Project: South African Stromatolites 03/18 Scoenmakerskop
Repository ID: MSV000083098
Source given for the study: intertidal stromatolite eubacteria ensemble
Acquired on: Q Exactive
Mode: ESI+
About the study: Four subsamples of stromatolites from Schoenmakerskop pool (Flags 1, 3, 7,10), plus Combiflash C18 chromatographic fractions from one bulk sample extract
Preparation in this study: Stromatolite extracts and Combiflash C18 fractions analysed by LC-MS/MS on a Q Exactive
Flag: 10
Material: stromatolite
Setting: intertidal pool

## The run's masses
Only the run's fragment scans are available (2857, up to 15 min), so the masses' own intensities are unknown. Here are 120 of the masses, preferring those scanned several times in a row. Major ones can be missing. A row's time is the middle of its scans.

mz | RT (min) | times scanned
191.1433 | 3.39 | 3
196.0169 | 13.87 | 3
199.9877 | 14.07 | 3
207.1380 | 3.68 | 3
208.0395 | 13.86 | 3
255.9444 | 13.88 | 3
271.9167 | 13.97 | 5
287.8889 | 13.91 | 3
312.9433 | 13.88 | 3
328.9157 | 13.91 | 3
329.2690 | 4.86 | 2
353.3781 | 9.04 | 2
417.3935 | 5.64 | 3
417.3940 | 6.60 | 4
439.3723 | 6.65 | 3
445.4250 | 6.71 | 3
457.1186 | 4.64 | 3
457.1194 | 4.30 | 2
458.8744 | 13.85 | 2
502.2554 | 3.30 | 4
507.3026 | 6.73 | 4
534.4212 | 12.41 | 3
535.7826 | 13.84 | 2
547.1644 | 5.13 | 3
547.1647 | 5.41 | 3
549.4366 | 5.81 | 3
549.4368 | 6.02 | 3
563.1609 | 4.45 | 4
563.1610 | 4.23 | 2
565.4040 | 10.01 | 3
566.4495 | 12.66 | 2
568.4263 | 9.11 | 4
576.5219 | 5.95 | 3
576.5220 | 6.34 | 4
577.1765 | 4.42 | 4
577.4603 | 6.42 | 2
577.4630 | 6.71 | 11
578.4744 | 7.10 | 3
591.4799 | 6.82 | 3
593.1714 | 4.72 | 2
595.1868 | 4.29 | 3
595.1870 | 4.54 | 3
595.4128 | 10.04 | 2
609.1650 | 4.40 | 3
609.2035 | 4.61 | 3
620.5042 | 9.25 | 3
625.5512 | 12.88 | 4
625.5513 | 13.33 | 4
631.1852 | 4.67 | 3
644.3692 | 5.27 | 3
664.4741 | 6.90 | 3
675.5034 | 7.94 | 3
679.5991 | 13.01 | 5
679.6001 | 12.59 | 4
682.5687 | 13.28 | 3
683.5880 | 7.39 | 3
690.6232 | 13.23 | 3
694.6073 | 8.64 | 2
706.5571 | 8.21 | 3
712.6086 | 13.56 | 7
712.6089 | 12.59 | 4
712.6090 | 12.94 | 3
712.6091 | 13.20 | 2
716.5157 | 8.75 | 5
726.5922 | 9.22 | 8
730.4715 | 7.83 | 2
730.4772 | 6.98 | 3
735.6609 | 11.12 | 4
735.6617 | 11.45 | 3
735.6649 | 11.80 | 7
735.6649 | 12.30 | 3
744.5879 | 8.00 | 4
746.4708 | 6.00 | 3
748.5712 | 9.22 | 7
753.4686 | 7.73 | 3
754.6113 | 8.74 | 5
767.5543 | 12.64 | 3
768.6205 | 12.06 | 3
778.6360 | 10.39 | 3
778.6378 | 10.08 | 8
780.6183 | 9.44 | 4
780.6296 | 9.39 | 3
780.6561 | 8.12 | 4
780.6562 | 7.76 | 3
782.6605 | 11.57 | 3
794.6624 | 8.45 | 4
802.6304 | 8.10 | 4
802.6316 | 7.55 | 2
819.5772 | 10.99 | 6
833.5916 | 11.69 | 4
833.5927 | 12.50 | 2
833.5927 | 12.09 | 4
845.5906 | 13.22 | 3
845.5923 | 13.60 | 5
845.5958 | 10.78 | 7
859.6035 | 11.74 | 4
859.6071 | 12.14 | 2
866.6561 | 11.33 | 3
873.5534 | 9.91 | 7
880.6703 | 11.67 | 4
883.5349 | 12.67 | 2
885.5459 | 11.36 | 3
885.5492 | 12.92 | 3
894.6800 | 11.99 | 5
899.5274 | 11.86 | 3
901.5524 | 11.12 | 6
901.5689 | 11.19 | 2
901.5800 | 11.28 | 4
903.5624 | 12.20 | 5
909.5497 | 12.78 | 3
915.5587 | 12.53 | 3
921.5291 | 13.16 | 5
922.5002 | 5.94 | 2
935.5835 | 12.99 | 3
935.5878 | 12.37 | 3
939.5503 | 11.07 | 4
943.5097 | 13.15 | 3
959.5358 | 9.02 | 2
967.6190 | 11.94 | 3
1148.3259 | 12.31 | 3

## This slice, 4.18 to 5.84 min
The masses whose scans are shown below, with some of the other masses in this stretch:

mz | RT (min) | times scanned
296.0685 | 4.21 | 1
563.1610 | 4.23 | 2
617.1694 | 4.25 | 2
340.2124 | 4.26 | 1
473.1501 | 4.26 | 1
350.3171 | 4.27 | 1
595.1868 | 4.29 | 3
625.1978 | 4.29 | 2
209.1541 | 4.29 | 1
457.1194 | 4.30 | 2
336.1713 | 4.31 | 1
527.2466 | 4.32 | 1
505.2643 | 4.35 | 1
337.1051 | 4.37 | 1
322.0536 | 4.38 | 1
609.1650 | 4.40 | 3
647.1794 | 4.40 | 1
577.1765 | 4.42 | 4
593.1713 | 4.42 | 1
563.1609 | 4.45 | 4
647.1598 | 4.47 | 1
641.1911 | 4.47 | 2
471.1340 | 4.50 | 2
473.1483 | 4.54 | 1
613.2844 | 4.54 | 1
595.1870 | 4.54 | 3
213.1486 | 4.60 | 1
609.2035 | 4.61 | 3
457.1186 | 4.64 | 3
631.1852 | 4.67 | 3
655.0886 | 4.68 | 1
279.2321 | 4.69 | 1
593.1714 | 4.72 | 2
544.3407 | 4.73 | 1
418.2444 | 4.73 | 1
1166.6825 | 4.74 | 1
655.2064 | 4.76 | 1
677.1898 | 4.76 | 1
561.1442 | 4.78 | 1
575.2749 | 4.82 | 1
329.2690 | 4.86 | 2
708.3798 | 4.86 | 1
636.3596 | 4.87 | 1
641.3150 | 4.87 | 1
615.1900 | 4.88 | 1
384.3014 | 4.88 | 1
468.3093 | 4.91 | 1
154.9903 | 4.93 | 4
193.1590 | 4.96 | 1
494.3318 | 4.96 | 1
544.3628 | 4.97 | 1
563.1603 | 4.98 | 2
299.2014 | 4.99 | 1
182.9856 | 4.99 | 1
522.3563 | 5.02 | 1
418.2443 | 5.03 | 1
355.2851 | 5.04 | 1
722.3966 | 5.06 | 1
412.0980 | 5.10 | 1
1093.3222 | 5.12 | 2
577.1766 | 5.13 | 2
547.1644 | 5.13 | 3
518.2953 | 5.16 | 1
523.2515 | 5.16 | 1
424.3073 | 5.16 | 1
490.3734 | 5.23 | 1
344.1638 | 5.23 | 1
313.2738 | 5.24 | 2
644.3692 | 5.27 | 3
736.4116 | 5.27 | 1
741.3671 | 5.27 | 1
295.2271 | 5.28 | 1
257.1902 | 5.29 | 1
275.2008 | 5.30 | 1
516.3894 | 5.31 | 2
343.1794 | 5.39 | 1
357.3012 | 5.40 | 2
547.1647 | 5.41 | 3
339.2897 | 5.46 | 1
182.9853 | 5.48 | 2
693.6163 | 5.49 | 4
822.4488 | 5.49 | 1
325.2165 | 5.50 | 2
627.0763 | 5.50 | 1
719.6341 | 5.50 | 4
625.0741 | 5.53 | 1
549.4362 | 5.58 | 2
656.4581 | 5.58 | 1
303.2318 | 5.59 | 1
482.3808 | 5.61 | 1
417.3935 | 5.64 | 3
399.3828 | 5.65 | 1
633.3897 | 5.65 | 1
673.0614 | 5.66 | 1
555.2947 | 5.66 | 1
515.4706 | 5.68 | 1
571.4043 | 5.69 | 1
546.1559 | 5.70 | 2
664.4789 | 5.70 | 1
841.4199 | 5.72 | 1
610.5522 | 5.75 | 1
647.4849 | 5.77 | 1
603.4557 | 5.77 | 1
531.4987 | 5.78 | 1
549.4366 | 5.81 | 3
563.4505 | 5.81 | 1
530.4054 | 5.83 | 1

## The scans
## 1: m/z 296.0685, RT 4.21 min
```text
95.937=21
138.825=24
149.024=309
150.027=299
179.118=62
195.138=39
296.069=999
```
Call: The ion is C18H11NNaO2+. This ion alone may not settle the call.

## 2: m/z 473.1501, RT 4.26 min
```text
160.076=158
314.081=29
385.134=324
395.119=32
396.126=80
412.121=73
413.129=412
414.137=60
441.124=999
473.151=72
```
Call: Losses from the precursor: CH4O to 441.124, C2H4O2 to 413.129. Formula candidates: C30H21N2O4+, score 0.19.

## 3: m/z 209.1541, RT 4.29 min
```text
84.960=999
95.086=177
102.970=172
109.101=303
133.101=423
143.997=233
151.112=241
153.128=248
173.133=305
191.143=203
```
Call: The ion is C13H21O2+. Estimated probability 1.00.
Peak assignments: 95.086 = C7H11+; 109.101 = C8H13+; 133.101 = C10H13+ (loss of C3H8O2); 151.112 = C10H15O+ (loss of C3H6O); 153.128 = C10H17O+ (loss of C3H4O); 173.133 = C13H17+ (loss of 2 H2O); 191.143 = C13H19O+ (loss of H2O)

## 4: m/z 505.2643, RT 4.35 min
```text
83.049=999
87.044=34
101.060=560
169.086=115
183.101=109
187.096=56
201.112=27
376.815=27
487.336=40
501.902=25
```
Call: Likely formula C24H40O11 ([M+H]+, ion C24H41O11+). Estimated probability 0.71. Likely class: Carboxylic acids and derivatives.
Peak assignments: 83.049 = C5H7O+; 101.060 = C5H9O2+; 169.086 = C9H13O3+; 183.101 = C10H15O3+; 187.096 = C9H15O4+

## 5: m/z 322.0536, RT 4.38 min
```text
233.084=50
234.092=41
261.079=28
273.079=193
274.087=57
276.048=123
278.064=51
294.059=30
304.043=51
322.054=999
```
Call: Likely formula C18H11NO3S ([M+H]+, ion C18H12NO3S+). Estimated probability 0.71.
Peak assignments: 233.084 = C16H11NO+•; 234.092 = C16H12NO+ (loss of C2O2S); 261.079 = C17H11NO2+•; 273.079 = C18H11NO2+•; 274.087 = C18H12NO2+ (loss of OS); 276.048 = C17H10NOS+ (loss of CH2O2); 278.064 = C17H12NOS+ (loss of CO2); 294.059 = C17H12NO2S+ (loss of CO); 304.043 = C18H10NO2S+ (loss of H2O); 322.054 = C18H12NO3S+ precursor

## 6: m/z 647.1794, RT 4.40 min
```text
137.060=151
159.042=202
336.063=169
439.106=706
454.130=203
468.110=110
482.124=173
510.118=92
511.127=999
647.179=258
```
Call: Likely formula C38H28N2O7 ([M+Na]+, ion C38H28N2NaO7+). This ion alone may not settle the call. Estimated probability 0.86.
Peak assignments: 137.060 = C8H9O2+; 159.042 = C8H8NaO2+; 336.063 = C20H11NNaO3+; 439.106 = C27H16N2NaO3+; 454.130 = C27H20NO6+; 468.110 = C27H18NO7+; 482.124 = C28H20NO7+; 647.179 = C38H28N2NaO7+ precursor

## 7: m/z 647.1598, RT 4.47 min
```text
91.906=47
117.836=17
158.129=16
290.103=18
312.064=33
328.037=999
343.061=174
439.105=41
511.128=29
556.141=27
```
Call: Likely formula C38H28N2O6 ([M+K]+, ion C38H28KN2O6+). This ion alone may not settle the call. Estimated probability 0.74.
Peak assignments: 328.037 = C18H11KNO3+; 343.061 = C21H11O5+; 439.105 = C24H20KN2O4+

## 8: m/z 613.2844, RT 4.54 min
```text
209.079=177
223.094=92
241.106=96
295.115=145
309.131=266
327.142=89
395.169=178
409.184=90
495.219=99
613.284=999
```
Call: Likely formula C28H46O13 ([M+Na]+, ion C28H46NaO13+). A better scan would help confirm this. Estimated probability 0.83.
Peak assignments: 209.079 = C9H14NaO4+; 223.094 = C10H16NaO4+; 241.106 = C10H18NaO5+; 295.115 = C13H20NaO6+; 309.131 = C14H22NaO6+; 327.142 = C14H24NaO7+; 409.184 = C19H30NaO8+; 495.219 = C23H36NaO10+; 613.284 = C28H46NaO13+ precursor

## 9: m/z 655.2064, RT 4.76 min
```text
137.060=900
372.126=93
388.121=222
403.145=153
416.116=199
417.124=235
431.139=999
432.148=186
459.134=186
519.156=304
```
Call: Tentative composition C39H31N2O8+. Estimated probability 0.57.
Peak assignments: 137.060 = C8H9O2+; 388.121 = C26H16N2O2+•; 403.145 = C27H19N2O2+; 416.116 = C27H16N2O3+•; 417.124 = C27H17N2O3+; 431.139 = C28H19N2O3+; 432.148 = C28H20N2O3+•; 459.134 = C29H19N2O4+; 519.156 = C31H23N2O6+

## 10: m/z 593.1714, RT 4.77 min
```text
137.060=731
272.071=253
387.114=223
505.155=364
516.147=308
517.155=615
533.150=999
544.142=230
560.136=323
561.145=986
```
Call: Tentative composition C37H25N2O6+. Estimated probability 0.56.
Peak assignments: 137.060 = C8H9O2+; 272.071 = C18H10NO2+; 387.114 = C26H15N2O2+; 505.155 = C34H21N2O3+ (loss of C3H4O3); 517.155 = C35H21N2O3+ (loss of C2H4O3); 533.150 = C35H21N2O4+ (loss of C2H4O2); 544.142 = C36H20N2O4+•; 560.136 = C36H20N2O5+•; 561.145 = C36H21N2O5+ (loss of CH4O)

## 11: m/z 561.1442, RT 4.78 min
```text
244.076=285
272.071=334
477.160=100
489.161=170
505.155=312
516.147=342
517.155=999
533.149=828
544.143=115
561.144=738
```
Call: Losses from the precursor: CO to 533.149, CO2 to 517.155. Formula candidates: C28H25N4O7S+, score 0.13.

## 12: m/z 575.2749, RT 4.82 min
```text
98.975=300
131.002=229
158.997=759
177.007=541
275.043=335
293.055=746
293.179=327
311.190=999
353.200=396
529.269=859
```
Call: Losses from the precursor: CH2O2 to 529.269. Formula candidates: C24H49O11P2+, score 0.19.

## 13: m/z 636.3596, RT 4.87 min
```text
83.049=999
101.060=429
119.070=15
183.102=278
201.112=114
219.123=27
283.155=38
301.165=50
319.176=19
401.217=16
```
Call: Likely formula C30H50O13 ([M+NH4]+, ion C30H54NO13+). Estimated probability 0.83.
Peak assignments: 83.049 = C5H7O+; 101.060 = C5H9O2+; 183.102 = C10H15O3+; 201.112 = C10H17O4+; 301.165 = C15H25O6+

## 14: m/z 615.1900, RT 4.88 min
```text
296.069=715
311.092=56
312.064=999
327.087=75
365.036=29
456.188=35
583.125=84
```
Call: Unassigned.

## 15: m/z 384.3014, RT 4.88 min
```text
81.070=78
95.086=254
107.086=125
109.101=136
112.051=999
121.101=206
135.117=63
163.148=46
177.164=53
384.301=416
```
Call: Likely formula C24H37N3O ([M+H]+, ion C24H38N3O+). Estimated probability 0.71.
Peak assignments: 81.070 = C6H9+; 95.086 = C7H11+; 107.086 = C8H11+; 109.101 = C8H13+; 112.051 = C4H6N3O+; 121.101 = C9H13+; 135.117 = C10H15+; 163.148 = C12H19+; 177.164 = C13H21+; 384.301 = C24H38N3O+ precursor

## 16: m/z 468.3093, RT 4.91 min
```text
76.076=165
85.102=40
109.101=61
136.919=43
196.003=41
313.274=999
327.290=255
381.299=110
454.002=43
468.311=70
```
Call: Tentative composition C22H47NO7P+. Estimated probability 0.89. Likely class: Glycerophospholipids. A better scan would help confirm this.
Peak assignments: 76.076 = C3H10NO+; 85.102 = C6H13+; 109.101 = C8H13+; 313.274 = C19H37O3+; 327.290 = C20H39O3+; 468.311 = C22H47NO7P+ precursor

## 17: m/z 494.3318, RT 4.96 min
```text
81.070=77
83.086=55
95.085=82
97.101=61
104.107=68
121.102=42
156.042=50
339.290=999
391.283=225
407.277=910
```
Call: Small ions: 104.107 C5H14NO+, 97.101 C7H13+, 95.085 C7H11+, 83.086 C6H11+, 81.070 C6H9+.

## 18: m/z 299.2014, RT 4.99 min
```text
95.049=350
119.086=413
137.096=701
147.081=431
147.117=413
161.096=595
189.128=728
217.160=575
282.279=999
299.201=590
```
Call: The ion is C20H27O2+. Estimated probability 1.00.
Peak assignments: 95.049 = C6H7O+; 119.086 = C9H11+; 137.096 = C9H13O+; 147.081 = C10H11O+; 147.117 = C11H15+; 161.096 = C11H13O+; 189.128 = C13H17O+; 217.160 = C15H21O+ (loss of C5H6O); 299.201 = C20H27O2+ precursor

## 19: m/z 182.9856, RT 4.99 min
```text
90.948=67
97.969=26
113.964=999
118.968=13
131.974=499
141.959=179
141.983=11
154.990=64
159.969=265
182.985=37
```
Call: Likely inorganic or metal-containing ion. Estimated probability 0.80.

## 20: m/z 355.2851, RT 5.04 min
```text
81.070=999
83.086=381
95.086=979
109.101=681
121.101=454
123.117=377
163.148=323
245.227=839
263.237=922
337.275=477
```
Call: Likely formula C21H38O4 ([M+H]+, ion C21H39O4+). Estimated probability 0.95.
Peak assignments: 81.070 = C6H9+; 83.086 = C6H11+; 95.086 = C7H11+; 109.101 = C8H13+; 121.101 = C9H13+; 123.117 = C9H15+; 163.148 = C12H19+; 245.227 = C18H29+; 263.237 = C18H31O+ (loss of C3H8O3); 337.275 = C21H37O3+ (loss of H2O)

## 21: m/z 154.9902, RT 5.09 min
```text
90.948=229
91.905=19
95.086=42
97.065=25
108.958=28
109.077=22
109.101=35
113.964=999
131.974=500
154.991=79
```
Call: Reads as iron adduct ion (FeC4H7N2O+). Estimated probability 0.92.

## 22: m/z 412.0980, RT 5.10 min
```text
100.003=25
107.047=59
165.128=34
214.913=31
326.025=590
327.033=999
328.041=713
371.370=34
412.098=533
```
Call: Formula candidates: C12H24NNaO11P+, score 0.31.

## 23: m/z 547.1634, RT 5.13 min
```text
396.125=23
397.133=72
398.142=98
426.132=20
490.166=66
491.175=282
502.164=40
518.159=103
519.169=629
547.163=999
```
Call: Losses from the precursor: CO to 519.169. Formula candidates: C27H31O10S+, score 0.28.

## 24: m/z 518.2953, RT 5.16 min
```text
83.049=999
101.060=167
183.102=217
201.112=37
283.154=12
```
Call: Tentative composition C25H44NO10+. Estimated probability 0.66.
Peak assignments: 83.049 = C5H7O+; 101.060 = C5H9O2+; 183.102 = C10H15O3+

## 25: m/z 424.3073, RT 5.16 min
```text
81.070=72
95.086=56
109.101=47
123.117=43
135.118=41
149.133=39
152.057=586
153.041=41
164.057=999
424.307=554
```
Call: Tentative composition C25H38N5O+. Estimated probability 0.54.
Peak assignments: 81.070 = C6H9+; 95.086 = C7H11+; 109.101 = C8H13+; 123.117 = C9H15+; 135.118 = C10H15+; 152.057 = C5H6N5O+; 164.057 = C6H6N5O+; 424.307 = C25H38N5O+ precursor
Chance of each structure for C25H37N5O [M+H]+: C=C1CCCC2C1(C)CCC(C)C2(C)CCC1(C)CCn2cnc3ncnc(c32)N1O, p=0.17; C=C1CCC2C(C)(C)CCCC2(C)C1CCC(C)=CCn1c(=O)[nH]c2ncnc(N)c21 (in silico), p=0.06; none of these, p=0.77

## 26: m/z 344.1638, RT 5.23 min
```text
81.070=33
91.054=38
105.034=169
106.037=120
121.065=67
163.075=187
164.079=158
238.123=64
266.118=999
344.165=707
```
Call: Losses from the precursor: C6H6 to 266.118. Formula candidates: C15H26N3O4S+, score 0.51; C23H22NO2+, score 0.26. The first would be C15H25N3O4S as [M+H]+. Assuming C15H26N3O4S+: fragments: 266.118 C9H20N3O4S+, 238.123 C8H20N3O3S+, 163.075 C10H11O2+, 121.065 C8H9O+, 105.034 C7H5O+.

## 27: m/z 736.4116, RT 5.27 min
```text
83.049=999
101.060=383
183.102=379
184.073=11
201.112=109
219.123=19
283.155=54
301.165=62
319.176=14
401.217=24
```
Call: Tentative composition C35H62NO15+. Estimated probability 0.66.
Peak assignments: 83.049 = C5H7O+; 101.060 = C5H9O2+; 183.102 = C10H15O3+; 201.112 = C10H17O4+; 283.155 = C15H23O5+; 301.165 = C15H25O6+

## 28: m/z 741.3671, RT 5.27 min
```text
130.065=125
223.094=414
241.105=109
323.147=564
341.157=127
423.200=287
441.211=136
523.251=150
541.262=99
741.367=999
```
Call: Likely formula C35H58O15 ([M+Na]+, ion C35H58NaO15+). Estimated probability 0.83.
Peak assignments: 223.094 = C10H16NaO4+; 241.105 = C10H18NaO5+; 323.147 = C15H24NaO6+; 341.157 = C15H26NaO7+; 523.251 = C25H40NaO10+; 741.367 = C35H58NaO15+ precursor

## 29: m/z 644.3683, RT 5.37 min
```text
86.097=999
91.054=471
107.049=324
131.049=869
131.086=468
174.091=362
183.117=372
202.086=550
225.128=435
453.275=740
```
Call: Small ions: 131.086 C10H11+, 107.049 C7H7O+, 91.054 C7H7+, 86.097 C5H12N+.

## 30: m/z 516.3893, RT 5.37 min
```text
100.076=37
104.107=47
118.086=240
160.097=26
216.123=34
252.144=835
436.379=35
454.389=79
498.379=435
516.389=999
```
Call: [M+H]+ of C28H53NO7; a weak lead is LDGCC 18:1, CCCCCCCCC=CCCCCCCCC(=O)OCC(O)COC(OCC[N+](C)(C)C)C(=O)[O-] or something close to it. Estimated probability 0.70.
Peak assignments: 100.076 = C5H10NO+; 104.107 = C5H14NO+; 118.086 = C5H12NO2+; 216.123 = C10H18NO4+; 252.144 = C10H22NO6+; 436.379 = C27H50NO3+ (loss of CH4O4); 454.389 = C27H52NO4+ (loss of CH2O3); 498.379 = C28H52NO6+ (loss of H2O); 516.389 = C28H54NO7+ precursor
Chance of each structure for C28H53NO7 [M+H]+: LDGCC 18:1, CCCCCCCCC=CCCCCCCCC(=O)OCC(O)COC(OCC[N+](C)(C)C)C(=O)[O-], p=0.19; none of these, p=0.81

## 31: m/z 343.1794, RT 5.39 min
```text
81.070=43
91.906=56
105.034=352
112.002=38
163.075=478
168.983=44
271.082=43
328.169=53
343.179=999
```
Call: Small ions: 81.070 C6H9+. Formula candidates: C15H27N4O3S+, score 0.16.

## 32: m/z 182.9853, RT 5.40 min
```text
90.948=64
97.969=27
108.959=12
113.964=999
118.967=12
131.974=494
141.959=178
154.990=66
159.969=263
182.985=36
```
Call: Likely inorganic or metal-containing ion. Estimated probability 0.80.

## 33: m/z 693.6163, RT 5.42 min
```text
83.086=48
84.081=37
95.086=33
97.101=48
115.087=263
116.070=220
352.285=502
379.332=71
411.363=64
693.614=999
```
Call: Likely formula C42H80N2O5 ([M+H]+, ion C42H81N2O5+). Estimated probability 0.76. Likely class: Carboxylic acids and derivatives. A better scan would help confirm this.
Peak assignments: 83.086 = C6H11+; 84.081 = C5H10N+; 95.086 = C7H11+; 97.101 = C7H13+; 115.087 = C5H11N2O+; 116.070 = C5H10NO2+; 352.285 = C21H38NO3+; 379.332 = C23H43N2O2+; 693.614 = C42H81N2O5+ precursor
Chance of each structure for C42H80N2O5 [M+H]+: CCCCCCCCC=CCCCCCCCC(=O)OC(CCCCCCCCCC)CCCCCCCC(=O)NC(CCCN)C(=O)O, p=0.04; CCCCCCCCCCCCCCCC(CC(=O)NC(CCCN)C(=O)O)OC(=O)CCCCCCCCCC1CC1CCCCCC, p=0.04; CCCCCCCCCC=CCCCCCCCC(=O)OC(CCCCCCCCC)CCCCCCCC(=O)NC(CCCN)C(=O)O, p=0.03; none of these, p=0.89

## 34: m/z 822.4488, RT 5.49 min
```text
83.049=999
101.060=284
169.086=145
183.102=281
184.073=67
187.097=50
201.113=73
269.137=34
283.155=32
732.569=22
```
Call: Tentative composition C39H68NO17+. Estimated probability 0.51.
Peak assignments: 83.049 = C5H7O+; 101.060 = C5H9O2+; 169.086 = C9H13O3+; 183.102 = C10H15O3+; 187.097 = C9H15O4+; 201.113 = C10H17O4+

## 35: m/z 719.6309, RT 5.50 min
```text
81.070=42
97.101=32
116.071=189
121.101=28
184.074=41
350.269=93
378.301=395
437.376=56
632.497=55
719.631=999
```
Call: Small ions: 121.101 C9H13+, 116.071 C5H10NO2+, 97.101 C7H13+, 81.070 C6H9+. Formula candidates: C44H83N2O5+, score 0.34.

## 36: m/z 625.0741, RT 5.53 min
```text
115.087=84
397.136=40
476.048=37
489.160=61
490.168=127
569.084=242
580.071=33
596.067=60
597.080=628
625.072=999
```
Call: Losses from the precursor: CO to 597.080. Small ions: 115.087 C5H11N2O+.

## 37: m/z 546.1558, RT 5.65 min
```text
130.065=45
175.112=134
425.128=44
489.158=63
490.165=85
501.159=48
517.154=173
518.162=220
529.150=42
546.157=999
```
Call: Losses from the precursor: CO to 518.162. Small ions: 130.065 C9H8N+.

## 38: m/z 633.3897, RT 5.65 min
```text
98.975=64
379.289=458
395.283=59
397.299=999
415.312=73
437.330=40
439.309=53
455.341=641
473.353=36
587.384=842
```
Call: Losses from the precursor: CH2O2 to 587.384. Formula candidates: C38H53N2O6+, score 0.55; C29H63O10P2+, score 0.22. The first would be C38H52N2O6 as [M+H]+. Assuming C38H53N2O6+: fragment formulas: 587.384 C37H51N2O4+, 455.341 C32H43N2+, 415.312 C29H39N2+.

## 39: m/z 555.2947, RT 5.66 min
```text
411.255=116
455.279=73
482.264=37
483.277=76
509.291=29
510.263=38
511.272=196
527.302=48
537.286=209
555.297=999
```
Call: Losses from the precursor: H2O to 537.286, CO to 527.302, CH2O2 to 509.291. Formula candidates: C31H38F3N4O2+, score 0.12; C27H44ClN4O6+, score 0.09.

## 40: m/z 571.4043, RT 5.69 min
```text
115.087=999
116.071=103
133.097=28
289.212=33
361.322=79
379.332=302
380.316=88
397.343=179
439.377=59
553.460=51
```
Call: Small ions: 116.071 C5H10NO2+, 115.087 C5H11N2O+.

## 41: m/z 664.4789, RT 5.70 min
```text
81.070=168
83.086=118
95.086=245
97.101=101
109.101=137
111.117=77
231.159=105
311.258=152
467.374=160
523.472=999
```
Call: Formula candidates: C38H66NO8+, score 0.88. The first would be C38H65NO8 as [M+H]+. Assuming C38H66NO8+: assigned ions: 523.472 C33H63O4+, 467.374 C28H51O5+, 311.258 C19H35O3+, 231.159 C12H23O4+, 111.117 C8H15+, 109.101 C8H13+, 97.101 C7H13+, 95.086 C7H11+, 83.086 C6H11+, 81.070 C6H9+.

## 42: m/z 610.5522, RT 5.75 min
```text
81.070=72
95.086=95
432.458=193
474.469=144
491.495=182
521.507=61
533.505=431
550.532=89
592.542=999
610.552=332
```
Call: Likely formula C36H71N3O4 ([M+H]+, ion C36H72N3O4+). Estimated probability 0.88.
Peak assignments: 81.070 = C6H9+; 95.086 = C7H11+; 432.458 = C30H58N+; 474.469 = C32H60NO+; 491.495 = C32H63N2O+; 521.507 = C33H65N2O2+ (loss of C3H7NO2); 533.505 = C34H65N2O2+ (loss of C2H7NO2); 550.532 = C34H68N3O2+ (loss of C2H4O2); 592.542 = C36H70N3O3+ (loss of H2O); 610.552 = C36H72N3O4+ precursor

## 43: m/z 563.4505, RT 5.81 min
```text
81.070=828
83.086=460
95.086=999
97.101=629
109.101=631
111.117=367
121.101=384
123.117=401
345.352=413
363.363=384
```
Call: Likely formula C31H62O8 ([M+H]+, ion C31H63O8+). Estimated probability 0.90.
Peak assignments: 81.070 = C6H9+; 83.086 = C6H11+; 95.086 = C7H11+; 97.101 = C7H13+; 109.101 = C8H13+; 111.117 = C8H15+; 121.101 = C9H13+; 123.117 = C9H15+
Chance of each structure for C31H62O8 [M+H]+: CC(O)CCCCCCCCCCCCCCCCCCCCC(O)CCOC1OC(CO)C(O)C(O)C1O (in silico), p=0.12; none of these, p=0.88

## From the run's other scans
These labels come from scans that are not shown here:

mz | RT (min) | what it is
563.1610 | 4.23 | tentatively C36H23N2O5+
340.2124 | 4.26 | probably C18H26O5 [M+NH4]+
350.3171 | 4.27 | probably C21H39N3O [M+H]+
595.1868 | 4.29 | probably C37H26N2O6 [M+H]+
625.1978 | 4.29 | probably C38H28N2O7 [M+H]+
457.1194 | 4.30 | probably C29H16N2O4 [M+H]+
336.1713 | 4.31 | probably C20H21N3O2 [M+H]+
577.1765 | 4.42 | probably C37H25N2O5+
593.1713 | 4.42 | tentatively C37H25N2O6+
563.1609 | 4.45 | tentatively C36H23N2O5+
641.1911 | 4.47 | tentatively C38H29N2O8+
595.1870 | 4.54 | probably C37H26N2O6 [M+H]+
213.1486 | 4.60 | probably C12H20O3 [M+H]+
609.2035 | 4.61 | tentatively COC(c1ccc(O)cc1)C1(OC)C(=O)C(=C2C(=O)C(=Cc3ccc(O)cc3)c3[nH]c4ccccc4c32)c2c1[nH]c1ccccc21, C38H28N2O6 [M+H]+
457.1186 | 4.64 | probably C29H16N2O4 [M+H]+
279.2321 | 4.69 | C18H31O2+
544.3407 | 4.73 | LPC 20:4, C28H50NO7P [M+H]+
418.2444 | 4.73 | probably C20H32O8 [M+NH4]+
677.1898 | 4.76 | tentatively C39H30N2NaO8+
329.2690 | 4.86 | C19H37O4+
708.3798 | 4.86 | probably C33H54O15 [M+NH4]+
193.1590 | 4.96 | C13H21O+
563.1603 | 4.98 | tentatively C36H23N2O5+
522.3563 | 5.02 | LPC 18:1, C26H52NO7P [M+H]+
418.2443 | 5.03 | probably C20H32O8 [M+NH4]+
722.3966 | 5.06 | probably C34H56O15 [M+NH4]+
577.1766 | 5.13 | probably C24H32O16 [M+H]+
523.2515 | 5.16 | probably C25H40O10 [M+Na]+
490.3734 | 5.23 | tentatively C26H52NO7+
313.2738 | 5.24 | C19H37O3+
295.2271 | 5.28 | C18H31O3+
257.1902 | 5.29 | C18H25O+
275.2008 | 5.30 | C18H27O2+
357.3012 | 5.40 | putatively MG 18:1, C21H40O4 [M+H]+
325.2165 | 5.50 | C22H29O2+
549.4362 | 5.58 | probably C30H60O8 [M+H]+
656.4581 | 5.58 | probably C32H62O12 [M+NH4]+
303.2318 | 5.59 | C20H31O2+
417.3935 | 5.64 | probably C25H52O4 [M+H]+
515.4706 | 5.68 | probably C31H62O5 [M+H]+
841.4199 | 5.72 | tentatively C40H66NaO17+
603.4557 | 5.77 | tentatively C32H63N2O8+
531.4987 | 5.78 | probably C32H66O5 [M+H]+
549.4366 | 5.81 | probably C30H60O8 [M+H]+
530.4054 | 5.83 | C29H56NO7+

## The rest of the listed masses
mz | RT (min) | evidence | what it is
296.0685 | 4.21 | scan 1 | probably C18H11NNaO2+
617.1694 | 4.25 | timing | probably [M+Na]+ of the molecule that gives 595.1868 (C37H26N2O6)
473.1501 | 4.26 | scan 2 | no label
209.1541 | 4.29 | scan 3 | C13H21O2+
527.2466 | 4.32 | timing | probably [M+Na]+ of the molecule that gives 505.2643 (C24H40O11)
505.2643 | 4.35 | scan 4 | probably C24H40O11 [M+H]+
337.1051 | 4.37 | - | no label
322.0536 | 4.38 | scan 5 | probably C18H11NO3S [M+H]+
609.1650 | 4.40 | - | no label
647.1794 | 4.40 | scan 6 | probably C38H28N2O7 [M+Na]+
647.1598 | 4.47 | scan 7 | probably C38H28N2O6 [M+K]+
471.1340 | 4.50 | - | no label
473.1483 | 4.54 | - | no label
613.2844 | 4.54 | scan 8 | probably C28H46O13 [M+Na]+
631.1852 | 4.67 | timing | probably [M+Na]+ of the molecule that gives 609.2035 (C38H28N2O6)
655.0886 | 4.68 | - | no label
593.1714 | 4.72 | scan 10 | tentatively C37H25N2O6+
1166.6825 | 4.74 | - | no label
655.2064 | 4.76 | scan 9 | tentatively C39H31N2O8+
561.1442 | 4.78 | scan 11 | no label
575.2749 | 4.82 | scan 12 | no label
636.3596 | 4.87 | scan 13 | probably C30H50O13 [M+NH4]+
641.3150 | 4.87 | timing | probably [M+Na]+ of the molecule that gives 636.3596 (C30H50O13)
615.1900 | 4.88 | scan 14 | no label
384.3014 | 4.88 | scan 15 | probably C24H37N3O [M+H]+
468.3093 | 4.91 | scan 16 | tentatively C22H47NO7P+
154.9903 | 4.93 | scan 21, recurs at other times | probably an iron adduct ion (perhaps background, or a peak's tail)
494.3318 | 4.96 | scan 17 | no label
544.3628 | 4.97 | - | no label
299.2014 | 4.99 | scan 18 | C20H27O2+
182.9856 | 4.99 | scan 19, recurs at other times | probably an inorganic or metal-containing ion (perhaps background, or a peak's tail)
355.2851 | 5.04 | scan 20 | probably C21H38O4 [M+H]+
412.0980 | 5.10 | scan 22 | no label
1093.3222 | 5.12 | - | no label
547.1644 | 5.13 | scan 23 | no label
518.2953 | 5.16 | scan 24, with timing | probably [M+NH4]+ of the molecule that gives 523.2515 (C25H40O10)
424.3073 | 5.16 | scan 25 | tentatively C25H38N5O+
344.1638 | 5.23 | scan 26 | no label
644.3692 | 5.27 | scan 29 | no label
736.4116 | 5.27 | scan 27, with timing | probably [M+NH4]+ of the molecule that gives 741.3671 (C35H58O15)
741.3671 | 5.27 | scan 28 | probably C35H58O15 [M+Na]+
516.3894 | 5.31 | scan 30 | tentatively LDGCC 18:1 or an isomer, C28H53NO7 [M+H]+
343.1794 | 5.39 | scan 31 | no label
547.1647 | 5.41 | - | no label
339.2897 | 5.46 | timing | probably [M+H-H2O]+ of the molecule that gives 357.3012 (putatively MG 18:1)
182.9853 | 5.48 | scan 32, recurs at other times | probably an inorganic or metal-containing ion (perhaps background, or a peak's tail)
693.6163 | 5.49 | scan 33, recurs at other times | probably C42H80N2O5 [M+H]+ (perhaps background, or a peak's tail)
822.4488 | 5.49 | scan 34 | tentatively C39H68NO17+
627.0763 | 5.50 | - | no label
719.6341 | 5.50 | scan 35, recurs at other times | no label (perhaps background, or a peak's tail)
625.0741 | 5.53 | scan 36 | no label
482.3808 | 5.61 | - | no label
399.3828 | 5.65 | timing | probably [M+H-H2O]+ of the molecule that gives 417.3935 (C25H52O4)
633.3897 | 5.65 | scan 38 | no label
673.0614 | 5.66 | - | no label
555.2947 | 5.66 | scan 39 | no label
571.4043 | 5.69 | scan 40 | no label
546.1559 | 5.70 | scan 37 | no label
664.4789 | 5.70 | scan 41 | no label
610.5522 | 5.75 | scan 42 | probably C36H71N3O4 [M+H]+
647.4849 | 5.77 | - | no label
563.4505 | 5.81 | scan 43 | probably C31H62O8 [M+H]+

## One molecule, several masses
- At 4.29 min, 2 masses probably come from one molecule, C37H26N2O6: 595.1868 [M+H]+ and 617.1694 [M+Na]+.
- At 4.35 min, 2 masses probably come from one molecule, C24H40O11: 505.2643 [M+H]+ and 527.2466 [M+Na]+.
- At 4.61 min, 2 masses probably come from one molecule, tentatively COC(c1ccc(O)cc1)C1(OC)C(=O)C(=C2C(=O)C(=Cc3ccc(O)cc3)c3[nH]c4ccccc4c32)c2c1[nH]c1ccccc21 (C38H28N2O6): 609.2035 [M+H]+ and 631.1852 [M+Na]+.
- At 4.87 min, 2 masses probably come from one molecule, C30H50O13: 636.3596 [M+NH4]+ and 641.3150 [M+Na]+.
- At 5.16 min, 2 masses probably come from one molecule, C25H40O10: 523.2515 [M+Na]+ and 518.2953 [M+NH4]+.
- At 5.27 min, 2 masses probably come from one molecule, C35H58O15: 741.3671 [M+Na]+ and 736.4116 [M+NH4]+.
- At 5.40 min, 2 masses probably come from one molecule, putatively MG 18:1 (C21H40O4): 357.3012 [M+H]+ and 339.2897 [M+H-H2O]+.
- At 5.64 min, 2 masses probably come from one molecule, C25H52O4: 417.3935 [M+H]+ and 399.3828 [M+H-H2O]+.